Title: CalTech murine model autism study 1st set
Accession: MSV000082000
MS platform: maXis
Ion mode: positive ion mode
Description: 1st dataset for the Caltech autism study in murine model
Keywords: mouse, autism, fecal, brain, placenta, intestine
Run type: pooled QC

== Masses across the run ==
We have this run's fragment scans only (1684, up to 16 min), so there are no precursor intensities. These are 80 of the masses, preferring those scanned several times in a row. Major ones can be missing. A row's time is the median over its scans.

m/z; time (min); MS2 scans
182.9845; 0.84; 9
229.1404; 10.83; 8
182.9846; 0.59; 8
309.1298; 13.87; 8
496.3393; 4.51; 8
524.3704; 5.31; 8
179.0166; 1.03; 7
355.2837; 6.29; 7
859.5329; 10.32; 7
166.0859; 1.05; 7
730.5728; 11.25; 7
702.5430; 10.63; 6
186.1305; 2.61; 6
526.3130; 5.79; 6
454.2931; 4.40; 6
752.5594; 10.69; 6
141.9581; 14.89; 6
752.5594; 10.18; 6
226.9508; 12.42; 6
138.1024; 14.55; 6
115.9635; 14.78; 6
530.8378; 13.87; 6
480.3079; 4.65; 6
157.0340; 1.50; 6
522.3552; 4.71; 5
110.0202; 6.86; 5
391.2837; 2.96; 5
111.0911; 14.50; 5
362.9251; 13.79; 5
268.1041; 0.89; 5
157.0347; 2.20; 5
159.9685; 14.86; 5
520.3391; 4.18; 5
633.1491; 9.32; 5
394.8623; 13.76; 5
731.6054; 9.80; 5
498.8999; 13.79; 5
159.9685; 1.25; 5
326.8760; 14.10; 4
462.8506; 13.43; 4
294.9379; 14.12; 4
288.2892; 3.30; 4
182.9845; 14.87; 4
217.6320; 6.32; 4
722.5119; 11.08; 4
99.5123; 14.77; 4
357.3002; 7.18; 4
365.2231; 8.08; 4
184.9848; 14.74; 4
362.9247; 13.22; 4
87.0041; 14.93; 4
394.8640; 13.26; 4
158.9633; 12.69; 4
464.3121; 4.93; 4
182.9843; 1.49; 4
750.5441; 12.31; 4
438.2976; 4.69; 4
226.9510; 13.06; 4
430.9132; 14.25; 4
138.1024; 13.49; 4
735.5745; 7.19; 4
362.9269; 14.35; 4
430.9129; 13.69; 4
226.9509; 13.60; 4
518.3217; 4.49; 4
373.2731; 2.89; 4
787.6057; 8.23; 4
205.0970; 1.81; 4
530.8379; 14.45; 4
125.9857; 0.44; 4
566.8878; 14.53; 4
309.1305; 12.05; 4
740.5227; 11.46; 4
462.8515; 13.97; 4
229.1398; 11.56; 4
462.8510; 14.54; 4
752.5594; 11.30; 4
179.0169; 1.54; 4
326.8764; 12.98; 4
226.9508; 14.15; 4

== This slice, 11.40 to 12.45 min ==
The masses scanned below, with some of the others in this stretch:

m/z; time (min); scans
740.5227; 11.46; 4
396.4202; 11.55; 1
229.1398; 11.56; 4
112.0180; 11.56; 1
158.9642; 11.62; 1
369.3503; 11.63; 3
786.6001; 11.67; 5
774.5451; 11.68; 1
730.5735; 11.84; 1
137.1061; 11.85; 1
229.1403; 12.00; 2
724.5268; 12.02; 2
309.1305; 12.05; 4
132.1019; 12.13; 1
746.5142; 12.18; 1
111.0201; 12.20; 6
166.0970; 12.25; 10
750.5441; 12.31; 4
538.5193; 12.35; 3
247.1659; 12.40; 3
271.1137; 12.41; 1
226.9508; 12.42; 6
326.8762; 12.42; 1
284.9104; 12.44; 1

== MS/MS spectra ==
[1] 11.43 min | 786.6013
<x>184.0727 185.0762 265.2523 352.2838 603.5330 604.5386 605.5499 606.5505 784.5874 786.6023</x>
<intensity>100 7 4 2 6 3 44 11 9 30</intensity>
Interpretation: Fragments are those of a phosphatidylcholine. Mass fits PC 36:2, C44H84NO8P, as [M+H]+.
Peak formulas, by exact mass:
  184.0727 C5H15NO4P+
  603.5330 C39H71O4+ loss of C5H14NO4P
  605.5499 C39H73O4+ loss of C5H12NO4P
  786.6023 C44H85NO8P+ precursor

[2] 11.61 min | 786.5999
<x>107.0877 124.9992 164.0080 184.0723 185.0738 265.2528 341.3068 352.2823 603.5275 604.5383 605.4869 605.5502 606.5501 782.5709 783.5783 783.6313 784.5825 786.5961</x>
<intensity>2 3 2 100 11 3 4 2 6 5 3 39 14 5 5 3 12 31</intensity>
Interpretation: Level 3: PC 36:2 | C44H84NO8P | [M+H]+.
Peak formulas, by exact mass:
  184.0723 C5H15NO4P+
  604.5383 C35H75NO4P+ loss of C9H10O4
  605.5502 C39H73O4+ loss of C5H12NO4P
  786.5961 C44H85NO8P+ precursor

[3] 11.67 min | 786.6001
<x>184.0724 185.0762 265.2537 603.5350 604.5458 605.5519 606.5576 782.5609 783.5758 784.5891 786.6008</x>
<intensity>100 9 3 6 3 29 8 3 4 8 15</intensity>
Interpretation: Level 3: PC 36:2 | C44H84NO8P | [M+H]+.
Peak formulas, by exact mass:
  184.0724 C5H15NO4P+
  786.6008 C44H85NO8P+ precursor

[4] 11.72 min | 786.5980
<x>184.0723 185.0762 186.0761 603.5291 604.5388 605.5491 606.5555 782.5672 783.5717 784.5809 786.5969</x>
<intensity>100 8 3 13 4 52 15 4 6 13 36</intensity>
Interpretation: phosphatidylcholine; PC 36:2; C44H84NO8P; [M+H]+. Only the total of carbons and double bonds is known.
Peak formulas, by exact mass:
  184.0723 C5H15NO4P+
  603.5291 C39H71O4+ loss of C5H14NO4P
  605.5491 C39H73O4+ loss of C5H12NO4P
  786.5969 C44H85NO8P+ precursor

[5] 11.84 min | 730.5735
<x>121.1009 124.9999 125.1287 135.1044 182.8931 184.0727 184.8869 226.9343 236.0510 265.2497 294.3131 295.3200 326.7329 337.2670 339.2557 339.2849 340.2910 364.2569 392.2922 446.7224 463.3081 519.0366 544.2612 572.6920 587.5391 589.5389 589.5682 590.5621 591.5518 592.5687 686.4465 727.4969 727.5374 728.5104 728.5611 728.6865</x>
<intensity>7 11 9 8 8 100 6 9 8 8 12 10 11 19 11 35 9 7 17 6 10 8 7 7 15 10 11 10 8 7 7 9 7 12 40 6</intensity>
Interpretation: Tentative composition C41H81NO7P+.
Peak formulas, by exact mass:
  121.1009 C9H13+
  124.9999 C2H6O4P+
  184.0727 C5H15NO4P+
  265.2497 C18H33O+
  294.3131 C20H40N+
  339.2557 C23H33NO+•
  587.5391 C39H71O3+
  589.5682 C36H78O3P+ loss of C5H3NO4
  590.5621 C35H77NO3P+ loss of C6H4O4

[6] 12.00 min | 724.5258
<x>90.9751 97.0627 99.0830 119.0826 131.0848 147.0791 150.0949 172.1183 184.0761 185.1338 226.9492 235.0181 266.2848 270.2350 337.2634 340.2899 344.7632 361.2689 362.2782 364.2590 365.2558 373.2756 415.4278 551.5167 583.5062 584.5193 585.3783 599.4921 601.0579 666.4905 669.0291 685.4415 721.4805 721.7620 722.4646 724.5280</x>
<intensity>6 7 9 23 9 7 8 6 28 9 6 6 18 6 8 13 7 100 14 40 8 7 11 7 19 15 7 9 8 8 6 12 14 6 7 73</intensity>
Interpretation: Ion formula C41H75NO7P+; adduct and structure open.

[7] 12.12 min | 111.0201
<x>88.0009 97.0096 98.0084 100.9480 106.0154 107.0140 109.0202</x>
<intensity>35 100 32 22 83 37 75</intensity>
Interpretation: Tentative composition C2H8O3P+. A better scan would help confirm this. Much of the strong signal is not assigned to this ion.

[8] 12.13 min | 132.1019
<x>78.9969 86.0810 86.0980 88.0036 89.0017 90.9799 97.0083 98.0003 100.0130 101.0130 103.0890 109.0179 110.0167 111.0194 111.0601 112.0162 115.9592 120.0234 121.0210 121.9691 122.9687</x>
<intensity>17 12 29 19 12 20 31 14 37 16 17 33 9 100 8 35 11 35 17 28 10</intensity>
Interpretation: Tentative composition C6H14NO2+. Much of the strong signal is not assigned to this ion.

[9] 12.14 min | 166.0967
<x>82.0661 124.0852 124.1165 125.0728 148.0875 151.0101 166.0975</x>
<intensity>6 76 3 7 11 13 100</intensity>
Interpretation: Tentative composition C8H12N3O+. A better scan would help confirm this.

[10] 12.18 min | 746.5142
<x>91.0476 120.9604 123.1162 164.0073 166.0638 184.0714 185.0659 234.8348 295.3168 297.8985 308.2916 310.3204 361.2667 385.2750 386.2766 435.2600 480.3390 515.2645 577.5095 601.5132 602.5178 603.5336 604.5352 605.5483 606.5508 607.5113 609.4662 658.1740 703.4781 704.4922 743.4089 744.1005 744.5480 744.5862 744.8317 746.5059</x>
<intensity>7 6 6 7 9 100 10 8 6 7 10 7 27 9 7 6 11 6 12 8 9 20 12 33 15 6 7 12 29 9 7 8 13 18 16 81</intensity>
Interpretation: Tentative composition C43H73NO7P+. A better scan would help confirm this.
Peak formulas, by exact mass:
  123.1162 C9H15+
  166.0638 C12H8N+
  184.0714 C5H15NO4P+
  308.2916 C20H38NO+
  601.5132 C39H69O4+ loss of C4H4NO3P
  603.5336 C39H71O4+ loss of C4H2NO3P
  746.5059 C43H73NO7P+ precursor

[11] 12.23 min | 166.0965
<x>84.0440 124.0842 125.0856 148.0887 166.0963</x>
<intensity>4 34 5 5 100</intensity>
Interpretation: Tentative composition C8H12N3O+. A better scan would help confirm this.

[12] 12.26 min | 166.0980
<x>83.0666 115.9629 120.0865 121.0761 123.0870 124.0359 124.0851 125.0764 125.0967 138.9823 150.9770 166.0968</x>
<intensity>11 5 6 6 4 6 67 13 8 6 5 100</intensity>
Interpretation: Tentative composition C8H12N3O+. A better scan would help confirm this.

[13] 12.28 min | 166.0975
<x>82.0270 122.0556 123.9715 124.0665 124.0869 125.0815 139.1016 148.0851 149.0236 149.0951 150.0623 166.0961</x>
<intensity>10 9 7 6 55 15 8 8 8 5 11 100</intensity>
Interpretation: Ion formula C8H12N3O+; adduct and structure open. A better scan would help confirm this.

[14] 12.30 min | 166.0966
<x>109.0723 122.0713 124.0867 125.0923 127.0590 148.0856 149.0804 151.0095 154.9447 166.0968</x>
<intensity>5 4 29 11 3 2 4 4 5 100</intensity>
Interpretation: Tentative composition C8H12N3O+. A better scan would help confirm this.
Peak formulas, by exact mass:
  122.0713 C6H8N3+ loss of C2H4O
  124.0867 C6H10N3+ loss of C2H2O
  148.0856 C8H10N3+ loss of H2O
  166.0968 C8H12N3O+ precursor

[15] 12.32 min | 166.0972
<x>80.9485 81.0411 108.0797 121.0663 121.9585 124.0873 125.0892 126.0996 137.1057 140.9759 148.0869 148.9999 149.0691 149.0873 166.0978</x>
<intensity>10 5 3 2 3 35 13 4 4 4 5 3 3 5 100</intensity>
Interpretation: C8H12N3O+; most likely C8H11N3O as [M+H]+. No structure assigned.

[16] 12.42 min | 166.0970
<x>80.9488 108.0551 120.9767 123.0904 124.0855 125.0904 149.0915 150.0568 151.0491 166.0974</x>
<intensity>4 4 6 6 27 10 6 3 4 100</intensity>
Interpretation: C8H12N3O+; most likely C8H11N3O as [M+H]+. No structure assigned. A better scan would help confirm this.
Ranked candidates for C8H11N3O [M+H]+:
  N-(2,5-dimethylpyrimidin-4-yl)acetamide, CC(=O)Nc1nc(C)ncc1C (in silico), p=0.06
  CC(=O)Nc1cnc(C)nc1C (in silico), p=0.03
  CC(=O)Nc1nc(C)cnc1C (in silico), p=0.03
  not listed, p=0.88
Peak formulas, by exact mass:
  108.0551 C5H6N3+ loss of C3H6O
  123.0904 C7H11N2+ loss of HNCO
  124.0855 C6H10N3+ loss of C2H2O
  166.0974 C8H12N3O+ precursor

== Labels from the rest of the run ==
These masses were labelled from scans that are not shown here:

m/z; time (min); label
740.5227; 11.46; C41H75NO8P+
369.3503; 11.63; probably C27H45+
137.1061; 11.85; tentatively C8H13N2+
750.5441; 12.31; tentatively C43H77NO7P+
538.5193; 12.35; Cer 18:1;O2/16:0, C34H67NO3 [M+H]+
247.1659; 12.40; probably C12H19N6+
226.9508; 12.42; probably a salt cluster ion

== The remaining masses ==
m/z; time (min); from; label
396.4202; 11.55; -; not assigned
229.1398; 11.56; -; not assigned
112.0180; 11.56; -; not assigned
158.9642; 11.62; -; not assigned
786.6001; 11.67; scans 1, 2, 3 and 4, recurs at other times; PC 36:2, C44H84NO8P [M+H]+ (perhaps background, or a peak's tail)
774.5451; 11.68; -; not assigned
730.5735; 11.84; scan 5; tentatively C41H81NO7P+
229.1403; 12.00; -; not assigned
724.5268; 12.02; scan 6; probably C41H75NO7P+
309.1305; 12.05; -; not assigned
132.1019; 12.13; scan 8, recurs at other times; tentatively C6H14NO2+ (the spectrum may be mixed) (perhaps background, or a peak's tail)
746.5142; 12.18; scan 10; tentatively C43H73NO7P+
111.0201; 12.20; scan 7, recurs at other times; tentatively C2H8O3P+ (the spectrum may be mixed) (perhaps background, or a peak's tail)
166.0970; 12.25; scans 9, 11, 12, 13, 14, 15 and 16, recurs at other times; probably C8H11N3O [M+H]+ (perhaps background, or a peak's tail)
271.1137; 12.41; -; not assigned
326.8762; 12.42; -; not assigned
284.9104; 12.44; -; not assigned